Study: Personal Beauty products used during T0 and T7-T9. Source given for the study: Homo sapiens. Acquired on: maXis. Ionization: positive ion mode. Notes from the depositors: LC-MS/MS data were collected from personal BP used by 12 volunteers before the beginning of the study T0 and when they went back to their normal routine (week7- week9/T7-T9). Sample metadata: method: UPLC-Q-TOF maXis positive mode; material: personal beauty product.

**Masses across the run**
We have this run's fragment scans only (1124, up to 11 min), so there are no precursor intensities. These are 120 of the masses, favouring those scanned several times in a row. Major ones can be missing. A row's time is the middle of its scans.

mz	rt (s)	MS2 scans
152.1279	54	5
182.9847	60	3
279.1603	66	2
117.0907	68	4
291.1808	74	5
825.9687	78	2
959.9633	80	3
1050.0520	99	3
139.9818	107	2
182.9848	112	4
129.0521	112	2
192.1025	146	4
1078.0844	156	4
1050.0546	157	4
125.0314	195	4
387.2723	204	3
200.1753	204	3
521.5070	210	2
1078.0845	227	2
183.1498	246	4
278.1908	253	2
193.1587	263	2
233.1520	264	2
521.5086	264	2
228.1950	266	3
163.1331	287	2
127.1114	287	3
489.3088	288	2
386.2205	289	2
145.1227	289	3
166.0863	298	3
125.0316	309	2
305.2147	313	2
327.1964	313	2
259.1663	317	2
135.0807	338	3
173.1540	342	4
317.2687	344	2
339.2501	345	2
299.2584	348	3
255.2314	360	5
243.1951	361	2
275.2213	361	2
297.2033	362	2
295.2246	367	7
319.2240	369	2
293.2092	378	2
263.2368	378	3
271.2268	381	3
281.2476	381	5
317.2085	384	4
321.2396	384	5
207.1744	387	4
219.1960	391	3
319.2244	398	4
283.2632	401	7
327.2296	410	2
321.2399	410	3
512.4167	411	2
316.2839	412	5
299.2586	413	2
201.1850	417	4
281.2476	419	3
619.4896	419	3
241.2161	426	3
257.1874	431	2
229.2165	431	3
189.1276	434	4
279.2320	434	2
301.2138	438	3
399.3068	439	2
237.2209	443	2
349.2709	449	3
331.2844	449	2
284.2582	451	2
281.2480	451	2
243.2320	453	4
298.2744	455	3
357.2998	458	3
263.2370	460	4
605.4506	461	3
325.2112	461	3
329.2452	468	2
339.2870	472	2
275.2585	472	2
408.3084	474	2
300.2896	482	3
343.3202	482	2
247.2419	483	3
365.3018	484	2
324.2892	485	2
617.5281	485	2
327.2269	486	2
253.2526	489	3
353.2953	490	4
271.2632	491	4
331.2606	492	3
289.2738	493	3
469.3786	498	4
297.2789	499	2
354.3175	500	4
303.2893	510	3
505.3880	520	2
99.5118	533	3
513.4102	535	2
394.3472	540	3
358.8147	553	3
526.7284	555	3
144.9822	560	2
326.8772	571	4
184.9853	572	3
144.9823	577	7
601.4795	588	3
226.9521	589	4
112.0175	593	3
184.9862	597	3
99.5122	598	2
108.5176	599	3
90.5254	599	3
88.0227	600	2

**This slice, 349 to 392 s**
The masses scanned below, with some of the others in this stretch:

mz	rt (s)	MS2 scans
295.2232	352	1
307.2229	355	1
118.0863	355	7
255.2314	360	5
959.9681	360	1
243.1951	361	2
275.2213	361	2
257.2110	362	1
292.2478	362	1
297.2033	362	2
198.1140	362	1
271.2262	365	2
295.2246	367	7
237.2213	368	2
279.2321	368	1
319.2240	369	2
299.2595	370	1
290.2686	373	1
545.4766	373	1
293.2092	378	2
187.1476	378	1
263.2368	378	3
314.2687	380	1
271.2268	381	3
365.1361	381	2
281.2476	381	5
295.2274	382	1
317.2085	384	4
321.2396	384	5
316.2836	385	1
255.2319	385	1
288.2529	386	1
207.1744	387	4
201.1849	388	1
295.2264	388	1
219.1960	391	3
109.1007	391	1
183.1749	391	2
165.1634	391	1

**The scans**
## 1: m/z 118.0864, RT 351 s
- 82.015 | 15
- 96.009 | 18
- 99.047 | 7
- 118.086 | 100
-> Best ion formula, uncertain: C5H12NO2+.

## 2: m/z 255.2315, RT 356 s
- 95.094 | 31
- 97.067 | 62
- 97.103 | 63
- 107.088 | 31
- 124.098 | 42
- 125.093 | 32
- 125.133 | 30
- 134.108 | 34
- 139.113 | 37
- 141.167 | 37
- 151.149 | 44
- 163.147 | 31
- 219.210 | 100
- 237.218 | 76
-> Assigned ions: 219.210 C16H27+, 151.149 C11H19+. Composition C16H31O2+; not identified further. Much of the strong signal is not assigned to this ion.

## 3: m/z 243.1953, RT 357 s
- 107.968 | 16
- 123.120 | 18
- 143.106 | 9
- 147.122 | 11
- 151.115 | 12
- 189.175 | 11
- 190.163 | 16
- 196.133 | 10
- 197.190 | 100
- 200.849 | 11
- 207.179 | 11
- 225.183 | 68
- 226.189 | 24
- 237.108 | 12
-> Fragments: 225.183 C14H25O2+, 197.190 C13H25O+, 143.106 C8H15O2+. Ion C14H27O3+, likely [M+H]+ of C14H26O3; structure open. Confidence 0.83.

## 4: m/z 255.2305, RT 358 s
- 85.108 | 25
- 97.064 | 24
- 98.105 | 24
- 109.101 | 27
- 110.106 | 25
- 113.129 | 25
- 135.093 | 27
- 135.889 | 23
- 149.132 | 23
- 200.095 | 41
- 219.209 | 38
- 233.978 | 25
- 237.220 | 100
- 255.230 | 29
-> Composition C16H31O2+; not identified further. A better scan would help confirm this. Much of the strong signal is not assigned to this ion.

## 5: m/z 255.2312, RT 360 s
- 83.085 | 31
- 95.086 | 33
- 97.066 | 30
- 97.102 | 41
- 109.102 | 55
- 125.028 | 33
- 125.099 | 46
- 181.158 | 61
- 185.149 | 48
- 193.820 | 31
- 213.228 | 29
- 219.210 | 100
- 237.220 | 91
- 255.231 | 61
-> Fragment formulas: 237.220 C16H29O+, 219.210 C16H27+, 181.158 C12H21O+, 109.102 C8H13+. Composition C16H31O2+; not identified further. Much of the strong signal is not assigned to this ion.

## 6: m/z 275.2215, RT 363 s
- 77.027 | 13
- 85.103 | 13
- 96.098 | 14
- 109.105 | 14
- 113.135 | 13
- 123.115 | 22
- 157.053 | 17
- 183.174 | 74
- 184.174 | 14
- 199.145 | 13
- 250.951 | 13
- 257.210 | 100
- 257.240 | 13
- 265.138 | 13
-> Fragment formulas: 257.210 C15H29O3+, 183.174 C12H23O+, 123.115 C9H15+. A weak lead: MG 12:0, C15H30O4, [M+H]+.

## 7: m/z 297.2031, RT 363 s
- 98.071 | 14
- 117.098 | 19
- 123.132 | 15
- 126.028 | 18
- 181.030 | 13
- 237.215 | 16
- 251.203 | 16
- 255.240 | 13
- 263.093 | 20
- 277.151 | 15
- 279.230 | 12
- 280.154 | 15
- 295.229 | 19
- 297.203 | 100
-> Elutes with scan 6, and together they fit one molecule, C15H30O4, as [M+H]+ there and [M+Na]+ here. That would make the ion C15H30NaO4+.

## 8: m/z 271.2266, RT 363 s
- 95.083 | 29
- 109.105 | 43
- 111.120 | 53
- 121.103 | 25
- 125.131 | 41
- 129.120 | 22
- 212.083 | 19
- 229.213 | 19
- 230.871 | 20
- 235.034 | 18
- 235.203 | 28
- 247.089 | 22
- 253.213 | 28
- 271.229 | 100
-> Best ion formula, uncertain: C16H31O3+. Much of the strong signal is not assigned to this ion.

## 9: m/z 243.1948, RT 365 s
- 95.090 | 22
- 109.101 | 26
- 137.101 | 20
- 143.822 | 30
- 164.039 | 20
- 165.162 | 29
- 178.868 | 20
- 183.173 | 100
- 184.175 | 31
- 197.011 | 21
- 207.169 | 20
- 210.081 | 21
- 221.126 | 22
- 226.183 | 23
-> Mass differences fit C2H4O2 to 183.173. Fragments with one fitting formula: 109.101 C8H13+.

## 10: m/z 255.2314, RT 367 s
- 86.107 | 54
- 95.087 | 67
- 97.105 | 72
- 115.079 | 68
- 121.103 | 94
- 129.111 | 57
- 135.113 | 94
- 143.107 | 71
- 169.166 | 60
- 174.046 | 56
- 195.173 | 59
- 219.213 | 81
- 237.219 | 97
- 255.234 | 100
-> Peaks explained: 237.219 C16H29O+, 195.173 C13H23O+, 143.107 C8H15O2+. Composition C16H31O2+; not identified further. Much of the strong signal is not assigned to this ion.

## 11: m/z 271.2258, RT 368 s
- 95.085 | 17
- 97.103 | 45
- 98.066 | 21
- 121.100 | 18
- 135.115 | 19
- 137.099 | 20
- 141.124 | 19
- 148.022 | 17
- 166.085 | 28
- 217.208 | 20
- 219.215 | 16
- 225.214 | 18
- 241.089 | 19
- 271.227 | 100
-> Composition C16H31O3+; not identified further. A better scan would help confirm this. Much of the strong signal is not assigned to this ion.

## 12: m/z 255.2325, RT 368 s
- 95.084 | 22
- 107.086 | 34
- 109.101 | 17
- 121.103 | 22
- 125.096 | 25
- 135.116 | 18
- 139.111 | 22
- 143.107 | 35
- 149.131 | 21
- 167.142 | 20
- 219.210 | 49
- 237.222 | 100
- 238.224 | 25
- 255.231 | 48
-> Assigned product ions: 237.222 C16H29O+, 219.210 C16H27+, 143.107 C8H15O2+. C16H30O2, [M+H]+: FA 16:1 or an isomer (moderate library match). Compound class: fatty acid.

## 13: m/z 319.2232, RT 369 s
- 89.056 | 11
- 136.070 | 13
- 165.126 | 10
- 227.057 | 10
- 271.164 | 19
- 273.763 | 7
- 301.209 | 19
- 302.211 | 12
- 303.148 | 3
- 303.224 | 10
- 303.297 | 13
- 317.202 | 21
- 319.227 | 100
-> Best ion formula, uncertain: C18H32NaO3+. Another ion of the same compound would help confirm this.

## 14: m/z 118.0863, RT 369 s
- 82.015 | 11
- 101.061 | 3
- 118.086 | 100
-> Best ion formula, uncertain: C5H12NO2+. A better scan would help confirm this.

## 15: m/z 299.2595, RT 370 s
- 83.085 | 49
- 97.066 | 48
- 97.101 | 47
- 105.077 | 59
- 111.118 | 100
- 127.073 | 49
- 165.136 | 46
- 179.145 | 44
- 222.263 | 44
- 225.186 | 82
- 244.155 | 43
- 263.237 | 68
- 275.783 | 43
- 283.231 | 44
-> Peaks explained: 263.237 C18H31O+, 225.186 C14H25O2+, 111.118 C8H15+, 83.085 C6H11+. Best ion formula, uncertain: C18H35O3+. Much of the strong signal is not assigned to this ion.

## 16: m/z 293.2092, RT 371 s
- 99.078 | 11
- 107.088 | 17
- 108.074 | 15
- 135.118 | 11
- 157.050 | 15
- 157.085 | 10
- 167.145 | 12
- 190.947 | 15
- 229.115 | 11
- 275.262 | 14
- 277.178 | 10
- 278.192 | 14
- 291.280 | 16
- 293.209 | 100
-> Best ion formula, uncertain: C16H30NaO3+. Another ion of the same compound would help confirm this.

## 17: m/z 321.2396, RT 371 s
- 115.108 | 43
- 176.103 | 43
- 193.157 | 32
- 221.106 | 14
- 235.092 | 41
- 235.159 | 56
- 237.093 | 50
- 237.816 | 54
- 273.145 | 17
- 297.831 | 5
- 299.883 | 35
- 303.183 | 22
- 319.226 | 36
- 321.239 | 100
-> Best ion formula, uncertain: C18H34NaO3+. Another ion of the same compound would help confirm this. Much of the strong signal is not assigned to this ion.

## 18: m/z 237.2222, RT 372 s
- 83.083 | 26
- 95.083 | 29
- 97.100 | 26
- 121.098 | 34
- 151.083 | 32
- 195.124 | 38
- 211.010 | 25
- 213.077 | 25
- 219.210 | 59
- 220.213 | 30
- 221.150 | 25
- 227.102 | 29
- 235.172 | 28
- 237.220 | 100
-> Best ion formula, uncertain: C16H29O+. Much of the strong signal is not assigned to this ion.

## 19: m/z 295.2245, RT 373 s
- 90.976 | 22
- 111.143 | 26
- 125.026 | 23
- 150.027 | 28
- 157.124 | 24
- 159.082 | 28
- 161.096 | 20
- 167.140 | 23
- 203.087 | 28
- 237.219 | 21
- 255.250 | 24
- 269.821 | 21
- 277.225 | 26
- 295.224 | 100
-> Composition C18H31O3+; not identified further. A better scan would help confirm this. Much of the strong signal is not assigned to this ion.

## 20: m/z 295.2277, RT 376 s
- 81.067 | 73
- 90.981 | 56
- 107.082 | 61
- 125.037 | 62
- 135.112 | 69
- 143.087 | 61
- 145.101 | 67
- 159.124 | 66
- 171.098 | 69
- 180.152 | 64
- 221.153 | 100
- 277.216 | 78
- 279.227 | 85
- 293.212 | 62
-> Mass differences fit H2O to 277.216.

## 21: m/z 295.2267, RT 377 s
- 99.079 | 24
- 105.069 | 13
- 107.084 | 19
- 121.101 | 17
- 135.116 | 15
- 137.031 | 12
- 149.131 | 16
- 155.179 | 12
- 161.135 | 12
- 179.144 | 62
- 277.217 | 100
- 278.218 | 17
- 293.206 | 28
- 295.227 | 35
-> Assigned product ions: 277.217 C18H29O2+, 179.144 C12H19O+. Composition C18H31O3+; not identified further. Confidence 1.00.

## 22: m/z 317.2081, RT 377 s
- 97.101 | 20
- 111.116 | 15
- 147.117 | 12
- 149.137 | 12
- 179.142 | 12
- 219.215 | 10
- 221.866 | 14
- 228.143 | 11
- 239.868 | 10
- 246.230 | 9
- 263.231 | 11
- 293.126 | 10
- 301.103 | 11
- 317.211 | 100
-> Composition C18H30NaO3+; not identified further. Another ion of the same compound would help confirm this.

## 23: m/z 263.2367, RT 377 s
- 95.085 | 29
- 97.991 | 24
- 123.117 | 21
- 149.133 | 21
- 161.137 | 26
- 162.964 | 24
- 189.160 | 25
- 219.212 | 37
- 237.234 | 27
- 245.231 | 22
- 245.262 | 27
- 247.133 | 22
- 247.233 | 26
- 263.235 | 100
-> Composition C18H31O+; not identified further. A better scan would help confirm this. Much of the strong signal is not assigned to this ion.

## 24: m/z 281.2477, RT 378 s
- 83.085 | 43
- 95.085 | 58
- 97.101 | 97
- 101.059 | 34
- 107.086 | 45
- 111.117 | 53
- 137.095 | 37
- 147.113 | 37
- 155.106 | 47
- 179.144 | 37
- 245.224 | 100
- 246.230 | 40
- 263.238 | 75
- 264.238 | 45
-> Assigned product ions: 263.238 C18H31O+, 111.117 C8H15+, 97.101 C7H13+, 95.085 C7H11+. Composition C18H33O2+; not identified further. Confidence 1.00.

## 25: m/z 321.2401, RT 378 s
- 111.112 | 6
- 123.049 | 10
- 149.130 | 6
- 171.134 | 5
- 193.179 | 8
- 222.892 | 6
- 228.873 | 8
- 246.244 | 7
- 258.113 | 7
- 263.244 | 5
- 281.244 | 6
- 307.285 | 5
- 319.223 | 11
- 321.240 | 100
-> Composition C18H34NaO3+; not identified further. Another ion of the same compound would help confirm this.

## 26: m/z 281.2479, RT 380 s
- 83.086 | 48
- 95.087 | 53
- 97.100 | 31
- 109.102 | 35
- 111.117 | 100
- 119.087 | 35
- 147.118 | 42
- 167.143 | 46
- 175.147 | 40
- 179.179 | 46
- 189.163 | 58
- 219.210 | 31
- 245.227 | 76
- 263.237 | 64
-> Peaks explained: 263.237 C18H31O+, 245.227 C18H29+, 167.143 C11H19O+, 111.117 C8H15+, 95.087 C7H11+, 83.086 C6H11+. Composition C18H33O2+; not identified further. Confidence 1.00.

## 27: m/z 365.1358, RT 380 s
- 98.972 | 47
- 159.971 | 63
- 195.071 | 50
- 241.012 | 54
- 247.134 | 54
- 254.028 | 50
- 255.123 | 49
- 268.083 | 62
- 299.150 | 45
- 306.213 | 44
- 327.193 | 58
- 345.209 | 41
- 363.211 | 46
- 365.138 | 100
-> Composition C20H22NaO5+; not identified further. Another ion of the same compound would help confirm this. Much of the strong signal is not assigned to this ion.

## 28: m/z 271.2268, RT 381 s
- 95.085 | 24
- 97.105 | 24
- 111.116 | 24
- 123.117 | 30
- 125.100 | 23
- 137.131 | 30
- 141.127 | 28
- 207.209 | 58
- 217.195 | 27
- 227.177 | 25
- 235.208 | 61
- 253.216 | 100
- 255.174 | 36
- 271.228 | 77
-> Peaks explained: 253.216 C16H29O2+, 207.209 C15H27+, 123.117 C9H15+. Best ion formula, uncertain: C16H31O3+.

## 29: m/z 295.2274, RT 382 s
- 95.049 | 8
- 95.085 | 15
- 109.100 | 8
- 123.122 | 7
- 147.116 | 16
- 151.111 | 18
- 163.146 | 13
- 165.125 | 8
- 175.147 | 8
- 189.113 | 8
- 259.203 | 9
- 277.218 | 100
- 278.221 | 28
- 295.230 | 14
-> Assigned product ions: 277.218 C18H29O2+, 151.111 C10H15O+. Composition C18H31O3+; not identified further. Confidence 1.00.

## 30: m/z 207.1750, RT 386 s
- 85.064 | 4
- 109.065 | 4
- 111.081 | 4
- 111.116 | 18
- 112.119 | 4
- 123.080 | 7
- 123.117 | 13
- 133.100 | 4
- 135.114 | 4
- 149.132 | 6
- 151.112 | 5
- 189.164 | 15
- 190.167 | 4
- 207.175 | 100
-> Fragment formulas: 189.164 C14H21+, 151.112 C10H15O+, 149.132 C11H17+, 123.117 C9H15+, 123.080 C8H11O+, 111.116 C8H15+. Composition C14H23O+; not identified further. Confidence 1.00.

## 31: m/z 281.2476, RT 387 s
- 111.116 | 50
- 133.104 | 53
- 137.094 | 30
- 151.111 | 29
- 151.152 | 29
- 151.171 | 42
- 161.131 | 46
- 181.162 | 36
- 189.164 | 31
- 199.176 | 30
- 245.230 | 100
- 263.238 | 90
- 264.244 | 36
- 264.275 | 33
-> Composition C18H33O2+; not identified further. Much of the strong signal is not assigned to this ion.

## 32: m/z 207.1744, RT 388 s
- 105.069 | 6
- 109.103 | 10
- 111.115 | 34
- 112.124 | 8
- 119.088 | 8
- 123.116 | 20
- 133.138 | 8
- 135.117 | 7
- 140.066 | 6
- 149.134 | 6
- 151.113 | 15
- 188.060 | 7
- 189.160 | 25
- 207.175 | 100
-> Assigned product ions: 151.113 C10H15O+, 135.117 C10H15+, 123.116 C9H15+, 105.069 C8H9+. Composition C14H23O+; not identified further.

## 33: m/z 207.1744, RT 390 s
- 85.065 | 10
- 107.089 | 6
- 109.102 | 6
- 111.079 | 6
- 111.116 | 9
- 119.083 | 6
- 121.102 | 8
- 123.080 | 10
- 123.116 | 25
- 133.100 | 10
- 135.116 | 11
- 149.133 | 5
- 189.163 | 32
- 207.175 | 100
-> Ion C14H23O+, likely [M+H]+ of C14H22O; structure open. Confidence 0.85.
Structure candidates for C14H22O [M+H]+, most likely first:
- 21% CC(=O)C(C)=CC1C(C)=CCCC1(C)C
- 79% something else

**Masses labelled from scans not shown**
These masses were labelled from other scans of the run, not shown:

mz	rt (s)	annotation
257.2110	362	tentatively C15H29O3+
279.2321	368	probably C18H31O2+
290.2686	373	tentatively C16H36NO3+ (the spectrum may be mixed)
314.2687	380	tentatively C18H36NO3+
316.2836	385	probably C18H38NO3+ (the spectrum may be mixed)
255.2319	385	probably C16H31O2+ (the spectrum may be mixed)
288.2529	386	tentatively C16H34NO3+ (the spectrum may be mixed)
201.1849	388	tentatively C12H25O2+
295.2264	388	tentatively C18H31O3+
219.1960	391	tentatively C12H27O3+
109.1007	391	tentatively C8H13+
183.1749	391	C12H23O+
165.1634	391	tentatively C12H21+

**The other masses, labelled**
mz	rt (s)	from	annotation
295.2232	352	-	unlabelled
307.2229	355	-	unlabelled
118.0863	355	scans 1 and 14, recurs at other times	tentatively C5H12NO2+ (perhaps background, or a peak's tail)
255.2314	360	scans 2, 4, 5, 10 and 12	tentatively FA 16:1 or an isomer, C16H30O2 [M+H]+
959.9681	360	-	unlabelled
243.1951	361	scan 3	probably C14H26O3 [M+H]+
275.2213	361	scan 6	tentatively MG 12:0, C15H30O4 [M+H]+
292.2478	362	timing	probably [M+NH4]+ of the molecule that gives 275.2213 (tentatively MG 12:0)
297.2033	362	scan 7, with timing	probably [M+Na]+ of the molecule that gives 275.2213 (tentatively MG 12:0)
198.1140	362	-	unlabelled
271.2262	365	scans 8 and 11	tentatively C16H31O3+ (the spectrum may be mixed)
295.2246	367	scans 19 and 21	probably C18H31O3+ (the spectrum may be mixed)
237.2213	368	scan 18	tentatively C16H29O+ (the spectrum may be mixed)
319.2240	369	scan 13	tentatively C18H32NaO3+
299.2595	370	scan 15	tentatively C18H35O3+ (the spectrum may be mixed)
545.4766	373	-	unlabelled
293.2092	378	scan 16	tentatively C16H30NaO3+
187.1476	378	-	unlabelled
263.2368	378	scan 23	probably C18H31O+ (the spectrum may be mixed)
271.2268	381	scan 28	tentatively C16H31O3+
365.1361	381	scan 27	probably C20H22NaO5+ (the spectrum may be mixed)
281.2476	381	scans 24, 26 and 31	C18H33O2+
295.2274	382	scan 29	C18H31O3+
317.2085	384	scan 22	probably C18H30NaO3+
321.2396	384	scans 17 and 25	tentatively C18H34NaO3+ (the spectrum may be mixed)
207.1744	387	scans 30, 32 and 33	probably C14H22O [M+H]+

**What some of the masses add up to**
- At 361 s, 3 masses probably come from one molecule, tentatively MG 12:0 (C15H30O4): 275.2213 [M+H]+, 297.2033 [M+Na]+ and 292.2478 [M+NH4]+.